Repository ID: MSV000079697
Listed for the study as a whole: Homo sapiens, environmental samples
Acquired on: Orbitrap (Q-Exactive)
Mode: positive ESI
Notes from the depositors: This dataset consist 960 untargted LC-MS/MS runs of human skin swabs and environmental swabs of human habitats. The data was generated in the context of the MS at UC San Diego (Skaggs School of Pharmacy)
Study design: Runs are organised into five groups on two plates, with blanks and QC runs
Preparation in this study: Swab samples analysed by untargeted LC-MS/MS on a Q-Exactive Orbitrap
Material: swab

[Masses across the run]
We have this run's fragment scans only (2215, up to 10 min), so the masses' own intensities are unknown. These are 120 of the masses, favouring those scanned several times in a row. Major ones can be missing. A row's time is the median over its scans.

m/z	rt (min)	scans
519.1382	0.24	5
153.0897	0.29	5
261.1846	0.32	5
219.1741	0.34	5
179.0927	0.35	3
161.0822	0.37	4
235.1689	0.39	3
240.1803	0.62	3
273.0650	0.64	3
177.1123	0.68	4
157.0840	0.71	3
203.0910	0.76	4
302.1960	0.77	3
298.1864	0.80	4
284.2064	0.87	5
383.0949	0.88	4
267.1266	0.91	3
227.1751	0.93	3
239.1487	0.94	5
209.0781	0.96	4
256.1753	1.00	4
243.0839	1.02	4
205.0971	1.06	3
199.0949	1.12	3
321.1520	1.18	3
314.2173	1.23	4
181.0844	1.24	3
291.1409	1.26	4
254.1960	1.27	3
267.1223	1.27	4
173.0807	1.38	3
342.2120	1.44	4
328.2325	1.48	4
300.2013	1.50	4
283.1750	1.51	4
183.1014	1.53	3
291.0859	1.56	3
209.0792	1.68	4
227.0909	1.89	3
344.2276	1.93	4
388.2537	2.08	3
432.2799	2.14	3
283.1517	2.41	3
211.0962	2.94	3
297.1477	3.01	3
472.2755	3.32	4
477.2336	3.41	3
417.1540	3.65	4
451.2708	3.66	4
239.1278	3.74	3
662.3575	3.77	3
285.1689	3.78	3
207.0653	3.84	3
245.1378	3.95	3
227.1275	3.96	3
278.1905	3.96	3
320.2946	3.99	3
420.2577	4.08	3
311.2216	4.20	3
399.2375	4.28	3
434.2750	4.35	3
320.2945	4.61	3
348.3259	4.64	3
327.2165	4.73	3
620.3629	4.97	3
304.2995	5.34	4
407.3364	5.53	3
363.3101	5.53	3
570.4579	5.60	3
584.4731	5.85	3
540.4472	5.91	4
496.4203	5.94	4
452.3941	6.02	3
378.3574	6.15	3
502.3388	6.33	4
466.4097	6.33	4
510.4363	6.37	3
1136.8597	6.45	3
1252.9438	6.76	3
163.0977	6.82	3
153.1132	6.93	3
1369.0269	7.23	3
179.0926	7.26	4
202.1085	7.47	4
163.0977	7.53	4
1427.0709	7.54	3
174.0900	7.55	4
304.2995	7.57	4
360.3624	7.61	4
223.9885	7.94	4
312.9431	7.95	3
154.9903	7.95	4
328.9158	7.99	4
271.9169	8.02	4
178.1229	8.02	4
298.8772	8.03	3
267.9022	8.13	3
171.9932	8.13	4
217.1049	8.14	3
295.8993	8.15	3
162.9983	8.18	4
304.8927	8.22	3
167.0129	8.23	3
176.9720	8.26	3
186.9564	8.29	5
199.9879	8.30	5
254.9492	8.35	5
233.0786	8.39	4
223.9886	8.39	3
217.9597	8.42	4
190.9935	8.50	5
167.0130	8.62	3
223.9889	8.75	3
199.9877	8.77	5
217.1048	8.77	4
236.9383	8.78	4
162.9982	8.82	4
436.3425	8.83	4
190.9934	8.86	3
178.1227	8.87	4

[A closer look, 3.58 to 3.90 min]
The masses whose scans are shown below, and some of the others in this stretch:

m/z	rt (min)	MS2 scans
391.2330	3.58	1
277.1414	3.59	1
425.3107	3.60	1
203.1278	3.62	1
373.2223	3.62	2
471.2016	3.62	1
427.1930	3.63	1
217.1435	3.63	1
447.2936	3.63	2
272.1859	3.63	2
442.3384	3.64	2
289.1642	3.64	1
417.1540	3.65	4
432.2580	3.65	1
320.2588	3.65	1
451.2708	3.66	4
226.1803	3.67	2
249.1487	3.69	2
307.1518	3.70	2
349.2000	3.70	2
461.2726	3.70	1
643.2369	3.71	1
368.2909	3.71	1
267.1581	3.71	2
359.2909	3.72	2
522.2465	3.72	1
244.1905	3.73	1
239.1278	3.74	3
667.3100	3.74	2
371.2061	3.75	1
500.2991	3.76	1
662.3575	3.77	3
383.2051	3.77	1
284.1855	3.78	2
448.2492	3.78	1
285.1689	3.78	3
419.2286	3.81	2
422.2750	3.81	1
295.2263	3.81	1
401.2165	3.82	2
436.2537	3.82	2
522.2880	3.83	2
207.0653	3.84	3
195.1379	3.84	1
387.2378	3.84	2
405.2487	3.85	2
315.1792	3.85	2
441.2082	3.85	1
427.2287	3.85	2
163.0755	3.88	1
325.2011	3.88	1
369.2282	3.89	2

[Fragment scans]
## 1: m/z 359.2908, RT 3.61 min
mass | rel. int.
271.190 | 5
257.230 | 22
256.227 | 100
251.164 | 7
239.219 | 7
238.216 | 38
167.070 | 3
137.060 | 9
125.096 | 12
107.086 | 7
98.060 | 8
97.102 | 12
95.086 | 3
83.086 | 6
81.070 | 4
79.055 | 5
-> Tentative formulas, best first: C19H39N2O4+ 0.32. Fragments with one fitting formula: 125.096 C8H13O+, 107.086 C8H11+, 98.060 C5H8NO+, 97.102 C7H13+, 83.086 C6H11+, 79.055 C6H7+.

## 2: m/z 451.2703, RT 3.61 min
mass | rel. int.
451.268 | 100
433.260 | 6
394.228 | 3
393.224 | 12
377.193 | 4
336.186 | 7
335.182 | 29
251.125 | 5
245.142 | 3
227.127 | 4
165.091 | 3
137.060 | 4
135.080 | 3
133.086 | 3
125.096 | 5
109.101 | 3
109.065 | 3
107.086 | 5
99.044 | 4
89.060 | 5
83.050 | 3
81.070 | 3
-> Precursor loses H2O to 433.260. Fragments with one fitting formula: 135.080 C9H11O+, 125.096 C8H13O+, 109.101 C8H13+, 109.065 C7H9O+, 107.086 C8H11+, 99.044 C5H7O2+, 89.060 C4H9O2+, 83.050 C5H7O+, 81.070 C6H9+. Possible markers: 89.060 (polyethylene glycol unit).

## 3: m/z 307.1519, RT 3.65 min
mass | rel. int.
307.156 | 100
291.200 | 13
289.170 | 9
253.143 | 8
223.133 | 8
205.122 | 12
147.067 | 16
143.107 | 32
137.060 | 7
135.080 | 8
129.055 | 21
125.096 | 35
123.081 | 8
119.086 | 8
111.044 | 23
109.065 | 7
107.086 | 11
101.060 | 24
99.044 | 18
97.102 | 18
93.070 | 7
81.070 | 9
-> Fragments with one fitting formula: 135.080 C9H11O+, 129.055 C6H9O3+, 125.096 C8H13O+, 123.081 C8H11O+, 119.086 C9H11+, 111.044 C6H7O2+, 109.065 C7H9O+, 107.086 C8H11+, 101.060 C5H9O2+, 99.044 C5H7O2+, 97.102 C7H13+, 93.070 C7H9+, 81.070 C6H9+.

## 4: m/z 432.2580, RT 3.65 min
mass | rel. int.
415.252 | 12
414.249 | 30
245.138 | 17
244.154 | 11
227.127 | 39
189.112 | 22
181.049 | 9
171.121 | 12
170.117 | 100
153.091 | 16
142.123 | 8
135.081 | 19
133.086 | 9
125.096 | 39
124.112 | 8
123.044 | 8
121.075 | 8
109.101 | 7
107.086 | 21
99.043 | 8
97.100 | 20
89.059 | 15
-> C21H38NO8+; most likely C21H37NO8 as [M+H]+. No structure assigned.
Assigned peaks:
- 414.249 = C21H36NO7+ loss of H2O
- 245.138 = C12H21O5+ loss of C9H17NO3
- 244.154 = C12H22NO4+ loss of C9H16O4
- 227.127 = C12H19O4+
- 189.112 = C9H17O4+
- 181.049 = C9H9O4+
- 170.117 = C9H16NO2+
- 153.091 = C9H13O2+
- 142.123 = C8H16NO+
- 135.081 = C9H11O+
- 125.096 = C8H13O+
- 124.112 = C8H14N+
- 123.044 = C7H7O2+
- 109.101 = C8H13+
- 107.086 = C8H11+
- 99.043 = C5H7O2+
- 97.100 = C7H13+
- 89.059 = C4H9O2+

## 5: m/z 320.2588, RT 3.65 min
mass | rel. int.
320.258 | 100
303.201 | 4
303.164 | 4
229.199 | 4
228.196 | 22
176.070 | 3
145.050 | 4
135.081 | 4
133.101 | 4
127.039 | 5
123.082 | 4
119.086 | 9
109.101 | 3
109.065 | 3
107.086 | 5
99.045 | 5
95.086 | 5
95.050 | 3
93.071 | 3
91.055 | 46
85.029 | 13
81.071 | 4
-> C20H34NO2+; most likely C20H34NO2 as [M]+. No structure assigned.
Assigned peaks:
- 320.258 = precursor
- 228.196 = C13H26NO2+ loss of C7H8
- 135.081 = C9H11O+ loss of C11H23NO
- 119.086 = C9H11+
- 109.101 = C8H13+
- 109.065 = C7H9O+
- 107.086 = C8H11+
- 99.045 = C5H7O2+
- 95.086 = C7H11+
- 95.050 = C6H7O+
- 91.055 = C7H7+
- 85.029 = C4H5O2+
- 81.071 = C6H9+
Candidates for C20H34NO2 [M]+, with the chance of each:
- C[N+](C)(CCCCCCCCCCC(=O)O)Cc1ccccc1 (in silico) (21%)
- not listed (79%)

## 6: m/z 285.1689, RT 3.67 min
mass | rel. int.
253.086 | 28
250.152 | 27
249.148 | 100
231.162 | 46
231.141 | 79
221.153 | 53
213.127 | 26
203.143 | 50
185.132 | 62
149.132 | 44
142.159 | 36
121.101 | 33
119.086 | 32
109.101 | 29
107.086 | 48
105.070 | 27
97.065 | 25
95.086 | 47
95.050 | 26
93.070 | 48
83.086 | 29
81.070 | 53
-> C15H25O5+; most likely C15H24O5 as [M+H]+. No structure assigned.
Assigned peaks:
- 249.148 = C15H21O3+ loss of 2 H2O
- 221.153 = C14H21O2+ loss of CH2O2 + H2O
- 213.127 = C15H17O+
- 203.143 = C14H19O+
- 185.132 = C14H17+
- 149.132 = C11H17+ loss of C4H8O5
- 121.101 = C9H13+ loss of C6H12O5
- 119.086 = C9H11+ loss of C6H14O5
- 109.101 = C8H13+ loss of C7H12O5
- 107.086 = C8H11+ loss of C7H14O5
- 105.070 = C8H9+ loss of C7H16O5
- 97.065 = C6H9O+ loss of C9H16O4
- 95.086 = C7H11+ loss of C8H14O5
- 95.050 = C6H7O+ loss of C9H18O4
- 93.070 = C7H9+ loss of C8H16O5
- 83.086 = C6H11+
- 81.070 = C6H9+

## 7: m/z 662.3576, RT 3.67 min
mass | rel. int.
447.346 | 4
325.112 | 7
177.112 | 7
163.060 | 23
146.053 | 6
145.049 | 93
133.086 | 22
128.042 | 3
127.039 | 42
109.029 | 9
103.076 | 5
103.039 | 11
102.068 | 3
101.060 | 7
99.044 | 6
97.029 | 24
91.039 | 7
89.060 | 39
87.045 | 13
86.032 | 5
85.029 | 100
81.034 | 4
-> C28H56NO16+; most likely C28H52O16 as [M+NH4]+. No structure assigned.
Assigned peaks:
- 325.112 = C12H21O10+
- 177.112 = C8H17O4+
- 163.060 = C6H11O5+
- 145.049 = C6H9O4+
- 127.039 = C6H7O3+
- 109.029 = C6H5O2+
- 103.076 = C5H11O2+
- 103.039 = C4H7O3+
- 101.060 = C5H9O2+
- 99.044 = C5H7O2+
- 97.029 = C5H5O2+
- 91.039 = C3H7O3+
- 89.060 = C4H9O2+
- 87.045 = C4H7O2+
- 85.029 = C4H5O2+
- 81.034 = C5H5O+

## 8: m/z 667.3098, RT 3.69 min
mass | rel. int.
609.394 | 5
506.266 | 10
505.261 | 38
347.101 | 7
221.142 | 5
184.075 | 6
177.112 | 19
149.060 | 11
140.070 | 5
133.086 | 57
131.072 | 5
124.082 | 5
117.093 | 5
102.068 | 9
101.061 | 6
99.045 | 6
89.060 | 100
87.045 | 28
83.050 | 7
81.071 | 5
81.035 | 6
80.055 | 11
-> Fragments with one fitting formula: 89.060 C4H9O2+, 87.045 C4H7O2+, 83.050 C5H7O+. Possible markers: 89.060 (polyethylene glycol unit).

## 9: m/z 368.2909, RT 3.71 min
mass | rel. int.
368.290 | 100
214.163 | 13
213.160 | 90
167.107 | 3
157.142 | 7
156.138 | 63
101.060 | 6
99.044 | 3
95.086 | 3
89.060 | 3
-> Best ion formula, uncertain: C20H38N3O3+.
Assigned peaks:
- 368.290 = precursor
- 213.160 = C11H21N2O2+ loss of C9H17NO
- 156.138 = C9H18NO+
- 101.060 = C5H9O2+

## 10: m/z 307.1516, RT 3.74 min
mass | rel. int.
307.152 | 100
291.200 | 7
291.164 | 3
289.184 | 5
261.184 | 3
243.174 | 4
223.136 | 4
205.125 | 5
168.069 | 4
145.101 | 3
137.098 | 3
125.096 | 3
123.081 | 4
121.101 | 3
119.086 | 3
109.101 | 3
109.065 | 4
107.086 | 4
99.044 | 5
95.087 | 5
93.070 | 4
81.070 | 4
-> C15H24NaO5+; most likely C15H24O5 as [M+Na]+. No structure assigned.
Assigned peaks:
- 307.152 = precursor
- 145.101 = C11H13+
- 125.096 = C8H13O+ loss of C7H11NaO4
- 123.081 = C8H11O+ loss of C7H13NaO4
- 121.101 = C9H13+ loss of C6H11NaO5
- 119.086 = C9H11+ loss of C6H13NaO5
- 109.101 = C8H13+ loss of C7H11NaO5
- 109.065 = C7H9O+ loss of C8H15NaO4
- 107.086 = C8H11+
- 99.044 = C5H7O2+
- 93.070 = C7H9+
- 81.070 = C6H9+

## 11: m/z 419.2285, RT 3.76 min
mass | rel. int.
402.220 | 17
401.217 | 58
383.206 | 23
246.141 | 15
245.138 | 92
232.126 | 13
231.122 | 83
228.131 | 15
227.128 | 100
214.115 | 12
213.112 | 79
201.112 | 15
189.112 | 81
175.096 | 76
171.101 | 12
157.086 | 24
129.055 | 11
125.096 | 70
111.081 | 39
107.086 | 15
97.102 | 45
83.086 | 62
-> Best ion formula, uncertain: C20H35O9+. Another ion of the same compound would help confirm this.
Assigned peaks:
- 401.217 = C20H33O8+ loss of H2O
- 383.206 = C20H31O7+ loss of 2 H2O
- 245.138 = C12H21O5+ loss of C8H14O4
- 231.122 = C11H19O5+ loss of C9H16O4
- 227.128 = C12H19O4+ loss of C8H16O5
- 213.112 = C11H17O4+
- 201.112 = C10H17O4+
- 189.112 = C9H17O4+
- 175.096 = C8H15O4+
- 171.101 = C9H15O3+
- 157.086 = C8H13O3+
- 129.055 = C6H9O3+
- 125.096 = C8H13O+
- 111.081 = C7H11O+
- 107.086 = C8H11+
- 97.102 = C7H13+
- 83.086 = C6H11+

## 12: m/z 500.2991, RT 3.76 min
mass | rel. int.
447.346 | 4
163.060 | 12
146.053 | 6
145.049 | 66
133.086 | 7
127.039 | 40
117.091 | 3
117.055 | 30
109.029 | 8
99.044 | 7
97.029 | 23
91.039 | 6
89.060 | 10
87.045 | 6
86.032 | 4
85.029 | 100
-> Tentative formulas, best first: C29H42NO6+ 0.38; C22H47NO9P+ 0.12. Fragments with one fitting formula: 127.039 C6H7O3+, 117.055 C5H9O3+, 109.029 C6H5O2+, 99.044 C5H7O2+, 97.029 C5H5O2+, 91.039 C3H7O3+, 89.060 C4H9O2+, 87.045 C4H7O2+, 85.029 C4H5O2+.

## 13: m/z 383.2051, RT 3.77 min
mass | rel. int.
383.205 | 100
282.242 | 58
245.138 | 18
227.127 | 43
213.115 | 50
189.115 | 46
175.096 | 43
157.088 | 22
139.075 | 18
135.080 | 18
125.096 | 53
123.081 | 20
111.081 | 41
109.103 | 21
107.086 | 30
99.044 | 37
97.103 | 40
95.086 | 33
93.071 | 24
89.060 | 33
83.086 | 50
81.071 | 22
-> Best ion formula, uncertain: C20H31O7+. Another ion of the same compound would help confirm this.
Assigned peaks:
- 383.205 = precursor
- 245.138 = C12H21O5+ loss of C8H10O2
- 227.127 = C12H19O4+ loss of C8H12O3
- 175.096 = C8H15O4+
- 139.075 = C8H11O2+
- 135.080 = C9H11O+
- 125.096 = C8H13O+
- 123.081 = C8H11O+
- 111.081 = C7H11O+
- 107.086 = C8H11+
- 99.044 = C5H7O2+
- 95.086 = C7H11+
- 89.060 = C4H9O2+
- 83.086 = C6H11+

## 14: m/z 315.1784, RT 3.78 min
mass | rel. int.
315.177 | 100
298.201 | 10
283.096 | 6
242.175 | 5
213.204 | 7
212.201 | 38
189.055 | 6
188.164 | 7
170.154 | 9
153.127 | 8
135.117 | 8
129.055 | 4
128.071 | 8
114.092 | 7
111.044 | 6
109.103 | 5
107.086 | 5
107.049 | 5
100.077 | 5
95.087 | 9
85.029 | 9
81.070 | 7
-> Fragments with one fitting formula: 153.127 C10H17O+, 135.117 C10H15+, 129.055 C6H9O3+, 128.071 C6H10NO2+, 114.092 C6H12NO+, 111.044 C6H7O2+, 107.086 C8H11+, 107.049 C7H7O+, 85.029 C4H5O2+, 81.070 C6H9+.

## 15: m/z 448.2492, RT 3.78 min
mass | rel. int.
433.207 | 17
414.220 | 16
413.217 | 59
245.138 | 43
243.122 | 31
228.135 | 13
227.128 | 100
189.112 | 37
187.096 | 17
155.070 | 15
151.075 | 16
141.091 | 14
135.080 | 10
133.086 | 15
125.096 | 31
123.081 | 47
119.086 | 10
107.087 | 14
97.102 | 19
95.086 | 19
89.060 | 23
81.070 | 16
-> Fragments with one fitting formula: 141.091 C8H13O2+, 135.080 C9H11O+, 125.096 C8H13O+, 123.081 C8H11O+, 119.086 C9H11+, 97.102 C7H13+, 95.086 C7H11+, 89.060 C4H9O2+, 81.070 C6H9+. Possible markers: 89.060 (polyethylene glycol unit).

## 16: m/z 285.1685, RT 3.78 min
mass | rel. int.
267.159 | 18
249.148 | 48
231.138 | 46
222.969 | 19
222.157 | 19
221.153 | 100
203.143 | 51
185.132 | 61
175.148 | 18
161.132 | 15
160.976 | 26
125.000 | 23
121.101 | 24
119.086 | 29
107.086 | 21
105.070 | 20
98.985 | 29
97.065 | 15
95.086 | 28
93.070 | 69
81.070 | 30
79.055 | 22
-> C15H25O5+; most likely C15H24O5 as [M+H]+. No structure assigned.
Assigned peaks:
- 267.159 = C15H23O4+ loss of H2O
- 249.148 = C15H21O3+ loss of 2 H2O
- 231.138 = C15H19O2+ loss of 3 H2O
- 221.153 = C14H21O2+ loss of CH2O2 + H2O
- 203.143 = C14H19O+
- 185.132 = C14H17+
- 175.148 = C13H19+ loss of C2H6O5
- 161.132 = C12H17+ loss of C3H8O5
- 121.101 = C9H13+ loss of C6H12O5
- 119.086 = C9H11+ loss of C6H14O5
- 107.086 = C8H11+ loss of C7H14O5
- 105.070 = C8H9+ loss of C7H16O5
- 97.065 = C6H9O+ loss of C9H16O4
- 95.086 = C7H11+ loss of C8H14O5
- 93.070 = C7H9+ loss of C8H16O5
- 81.070 = C6H9+
- 79.055 = C6H7+

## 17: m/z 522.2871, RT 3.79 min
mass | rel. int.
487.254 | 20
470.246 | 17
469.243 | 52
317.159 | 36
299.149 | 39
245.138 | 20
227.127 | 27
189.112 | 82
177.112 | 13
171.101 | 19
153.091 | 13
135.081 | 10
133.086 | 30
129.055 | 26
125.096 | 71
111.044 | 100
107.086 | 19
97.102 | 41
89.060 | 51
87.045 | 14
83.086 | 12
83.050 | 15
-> The ion is C22H45NNaO11+. Another ion of the same compound would help confirm this.
Assigned peaks:
- 245.138 = C12H21O5+
- 227.127 = C12H19O4+
- 189.112 = C9H17O4+
- 177.112 = C8H17O4+
- 171.101 = C9H15O3+
- 153.091 = C9H13O2+
- 135.081 = C9H11O+
- 129.055 = C6H9O3+
- 125.096 = C8H13O+
- 111.044 = C6H7O2+
- 107.086 = C8H11+
- 97.102 = C7H13+
- 89.060 = C4H9O2+
- 87.045 = C4H7O2+
- 83.086 = C6H11+
- 83.050 = C5H7O+

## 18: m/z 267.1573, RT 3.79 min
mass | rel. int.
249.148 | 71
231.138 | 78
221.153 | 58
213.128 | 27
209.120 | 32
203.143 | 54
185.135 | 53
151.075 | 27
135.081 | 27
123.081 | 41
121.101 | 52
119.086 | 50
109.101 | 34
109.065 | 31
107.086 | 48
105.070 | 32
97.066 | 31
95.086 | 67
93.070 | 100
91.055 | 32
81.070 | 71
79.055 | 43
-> Precursor loses CH2O2 to 221.153. Fragments with one fitting formula: 135.081 C9H11O+, 123.081 C8H11O+, 121.101 C9H13+, 119.086 C9H11+, 109.101 C8H13+, 95.086 C7H11+, 81.070 C6H9+.

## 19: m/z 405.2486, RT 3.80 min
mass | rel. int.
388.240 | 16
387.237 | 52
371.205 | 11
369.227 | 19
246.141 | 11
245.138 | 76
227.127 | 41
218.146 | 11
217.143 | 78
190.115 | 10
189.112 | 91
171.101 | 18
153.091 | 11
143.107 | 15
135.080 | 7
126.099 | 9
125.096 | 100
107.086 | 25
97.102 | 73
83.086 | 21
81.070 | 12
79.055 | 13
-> Best ion formula, uncertain: C20H37O8+.
Assigned peaks:
- 387.237 = C20H35O7+ loss of H2O
- 371.205 = C19H31O7+
- 369.227 = C20H33O6+ loss of 2 H2O
- 245.138 = C12H21O5+ loss of C8H16O3
- 227.127 = C12H19O4+ loss of C8H18O4
- 217.143 = C11H21O4+ loss of C9H16O4
- 189.112 = C9H17O4+
- 171.101 = C9H15O3+
- 153.091 = C9H13O2+
- 143.107 = C8H15O2+
- 135.080 = C9H11O+
- 125.096 = C8H13O+
- 107.086 = C8H11+
- 97.102 = C7H13+
- 83.086 = C6H11+
- 81.070 = C6H9+
- 79.055 = C6H7+

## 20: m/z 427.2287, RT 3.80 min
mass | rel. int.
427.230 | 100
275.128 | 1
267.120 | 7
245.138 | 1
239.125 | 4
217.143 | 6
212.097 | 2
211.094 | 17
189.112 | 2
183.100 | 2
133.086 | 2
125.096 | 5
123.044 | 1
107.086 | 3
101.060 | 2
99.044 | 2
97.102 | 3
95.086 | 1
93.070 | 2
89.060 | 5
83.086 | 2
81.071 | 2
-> Best ion formula, uncertain: C20H36NaO8+.
Assigned peaks:
- 427.230 = precursor
- 267.120 = C12H20NaO5+ loss of C8H16O3
- 245.138 = C12H21O5+ loss of C8H15NaO3
- 239.125 = C11H20NaO4+ loss of C9H16O4
- 217.143 = C11H21O4+
- 211.094 = C9H16NaO4+
- 189.112 = C9H17O4+
- 183.100 = C8H16NaO3+
- 125.096 = C8H13O+
- 123.044 = C7H7O2+
- 107.086 = C8H11+
- 101.060 = C5H9O2+
- 99.044 = C5H7O2+
- 97.102 = C7H13+
- 95.086 = C7H11+
- 93.070 = C7H9+
- 89.060 = C4H9O2+
- 83.086 = C6H11+

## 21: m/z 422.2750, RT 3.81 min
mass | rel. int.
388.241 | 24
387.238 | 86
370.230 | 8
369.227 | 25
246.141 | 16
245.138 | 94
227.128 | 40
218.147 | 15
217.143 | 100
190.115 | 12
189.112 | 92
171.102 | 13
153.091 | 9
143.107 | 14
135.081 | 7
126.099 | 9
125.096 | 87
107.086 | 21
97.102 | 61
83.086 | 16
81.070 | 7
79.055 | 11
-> Best ion formula, uncertain: C20H40NO8+.
Assigned peaks:
- 387.238 = C20H35O7+ loss of H2O + NH3
- 369.227 = C20H33O6+ loss of 2 H2O + NH3
- 245.138 = C12H21O5+ loss of C8H19NO3
- 227.128 = C12H19O4+
- 217.143 = C11H21O4+
- 189.112 = C9H17O4+
- 171.102 = C9H15O3+
- 153.091 = C9H13O2+
- 143.107 = C8H15O2+
- 135.081 = C9H11O+
- 125.096 = C8H13O+
- 107.086 = C8H11+
- 97.102 = C7H13+
- 83.086 = C6H11+
- 81.070 = C6H9+
- 79.055 = C6H7+

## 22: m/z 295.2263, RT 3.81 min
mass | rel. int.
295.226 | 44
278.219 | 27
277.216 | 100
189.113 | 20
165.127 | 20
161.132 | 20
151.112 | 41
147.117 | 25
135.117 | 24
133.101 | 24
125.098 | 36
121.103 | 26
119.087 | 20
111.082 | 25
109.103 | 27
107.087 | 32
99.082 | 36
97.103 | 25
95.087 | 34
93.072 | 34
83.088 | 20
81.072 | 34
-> The ion is C18H31O3+. This scan alone may not settle the call. Some main peaks are unassigned, so the spectrum may be mixed.

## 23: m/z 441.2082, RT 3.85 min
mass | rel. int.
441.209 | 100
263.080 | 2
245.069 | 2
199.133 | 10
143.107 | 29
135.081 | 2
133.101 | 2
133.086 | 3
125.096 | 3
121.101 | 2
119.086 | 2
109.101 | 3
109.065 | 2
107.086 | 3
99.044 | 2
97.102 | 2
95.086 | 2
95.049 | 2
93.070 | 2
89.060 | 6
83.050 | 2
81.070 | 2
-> Best ion formula, uncertain: C20H34NaO9+.
Assigned peaks:
- 441.209 = precursor
- 199.133 = C11H19O3+
- 143.107 = C8H15O2+
- 135.081 = C9H11O+
- 125.096 = C8H13O+
- 121.101 = C9H13+
- 119.086 = C9H11+
- 109.101 = C8H13+
- 109.065 = C7H9O+
- 107.086 = C8H11+
- 99.044 = C5H7O2+
- 97.102 = C7H13+
- 95.086 = C7H11+
- 95.049 = C6H7O+
- 93.070 = C7H9+
- 89.060 = C4H9O2+
- 83.050 = C5H7O+
- 81.070 = C6H9+

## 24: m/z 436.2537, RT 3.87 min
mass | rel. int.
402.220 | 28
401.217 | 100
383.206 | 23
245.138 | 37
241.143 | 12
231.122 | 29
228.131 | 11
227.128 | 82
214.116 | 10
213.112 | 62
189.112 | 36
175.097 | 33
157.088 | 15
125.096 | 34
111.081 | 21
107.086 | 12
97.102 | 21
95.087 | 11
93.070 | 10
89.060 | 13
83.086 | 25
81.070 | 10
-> Best ion formula, uncertain: C20H38NO9+.
Assigned peaks:
- 401.217 = C20H33O8+ loss of H2O + NH3
- 383.206 = C20H31O7+ loss of 2 H2O + NH3
- 245.138 = C12H21O5+ loss of C8H17NO4
- 241.143 = C13H21O4+ loss of C7H17NO5
- 231.122 = C11H19O5+
- 227.128 = C12H19O4+
- 213.112 = C11H17O4+
- 189.112 = C9H17O4+
- 175.097 = C8H15O4+
- 157.088 = C11H11N+•
- 125.096 = C8H13O+
- 111.081 = C7H11O+
- 107.086 = C8H11+
- 97.102 = C7H13+
- 93.070 = C7H9+
- 89.060 = C4H9O2+
- 83.086 = C6H11+
- 81.070 = C6H9+

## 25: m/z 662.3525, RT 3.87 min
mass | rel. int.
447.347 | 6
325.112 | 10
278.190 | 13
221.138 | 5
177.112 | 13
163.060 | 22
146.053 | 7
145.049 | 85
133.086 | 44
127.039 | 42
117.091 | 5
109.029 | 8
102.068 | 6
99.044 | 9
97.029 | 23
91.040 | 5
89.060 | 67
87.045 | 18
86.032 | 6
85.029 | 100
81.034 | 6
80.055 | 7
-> Tentative formulas, best first: C35H52NO11+ 0.45. Fragments with one fitting formula: 127.039 C6H7O3+, 117.091 C6H13O2+, 109.029 C6H5O2+, 99.044 C5H7O2+, 97.029 C5H5O2+, 89.060 C4H9O2+, 87.045 C4H7O2+, 85.029 C4H5O2+, 81.034 C5H5O+. Possible markers: 89.060 (polyethylene glycol unit).

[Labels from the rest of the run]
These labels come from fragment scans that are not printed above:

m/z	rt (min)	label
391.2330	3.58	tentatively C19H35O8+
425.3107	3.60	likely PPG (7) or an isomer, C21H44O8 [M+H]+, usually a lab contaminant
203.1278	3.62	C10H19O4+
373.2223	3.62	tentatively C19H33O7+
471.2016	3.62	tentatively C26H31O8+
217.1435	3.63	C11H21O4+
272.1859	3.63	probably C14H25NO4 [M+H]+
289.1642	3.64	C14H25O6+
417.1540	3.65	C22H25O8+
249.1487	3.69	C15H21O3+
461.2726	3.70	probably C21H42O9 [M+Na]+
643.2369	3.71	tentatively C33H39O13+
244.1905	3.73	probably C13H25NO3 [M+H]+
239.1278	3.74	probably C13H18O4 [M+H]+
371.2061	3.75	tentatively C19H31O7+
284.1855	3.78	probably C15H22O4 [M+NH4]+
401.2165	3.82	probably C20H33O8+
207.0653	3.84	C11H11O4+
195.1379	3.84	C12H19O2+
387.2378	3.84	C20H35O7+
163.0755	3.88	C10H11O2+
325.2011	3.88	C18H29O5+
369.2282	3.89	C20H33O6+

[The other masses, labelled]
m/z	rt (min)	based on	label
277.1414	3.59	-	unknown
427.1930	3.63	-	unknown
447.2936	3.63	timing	probably [M+Na]+ of the molecule that gives 425.3107 (likely PPG (7) or an isomer), usually a lab contaminant
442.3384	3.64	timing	probably [M+NH4]+ of the molecule that gives 425.3107 (likely PPG (7) or an isomer), usually a lab contaminant
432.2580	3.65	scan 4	probably C21H37NO8 [M+H]+
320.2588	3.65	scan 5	probably C20H34NO2 [M]+
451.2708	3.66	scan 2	unknown
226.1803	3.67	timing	probably [M+H-H2O]+ of the molecule that gives 244.1905 (C13H25NO3)
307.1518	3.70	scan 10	probably C15H24O5 [M+Na]+
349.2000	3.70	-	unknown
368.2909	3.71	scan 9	tentatively C20H38N3O3+
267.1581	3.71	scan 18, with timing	probably [M+H]+ of the molecule that gives 284.1855 (C15H22O4)
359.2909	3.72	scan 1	unknown
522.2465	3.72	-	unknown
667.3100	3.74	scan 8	unknown
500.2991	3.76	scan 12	unknown
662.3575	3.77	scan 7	probably C28H52O16 [M+NH4]+
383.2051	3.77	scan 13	tentatively C20H31O7+
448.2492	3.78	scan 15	unknown
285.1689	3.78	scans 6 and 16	probably C15H24O5 [M+H]+
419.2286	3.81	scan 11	tentatively C20H35O9+
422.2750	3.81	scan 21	tentatively C20H40NO8+
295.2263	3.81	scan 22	probably C18H31O3+ (the spectrum may be mixed)
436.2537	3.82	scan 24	tentatively C20H38NO9+
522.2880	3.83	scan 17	probably C22H45NNaO11+
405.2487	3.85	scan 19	tentatively C20H37O8+
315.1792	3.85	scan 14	unknown
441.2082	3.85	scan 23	tentatively C20H34NaO9+
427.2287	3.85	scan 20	tentatively C20H36NaO8+

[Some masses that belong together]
- At 3.60 min, 3 masses probably come from one molecule, likely PPG (7) or an isomer (C21H44O8), usually a lab contaminant: 425.3107 [M+H]+, 447.2936 [M+Na]+ and 442.3384 [M+NH4]+.
- At 3.73 min, 2 masses probably come from one molecule, C13H25NO3: 244.1905 [M+H]+ and 226.1803 [M+H-H2O]+.
- At 3.78 min, 2 masses probably come from one molecule, C15H22O4: 284.1855 [M+NH4]+ and 267.1581 [M+H]+.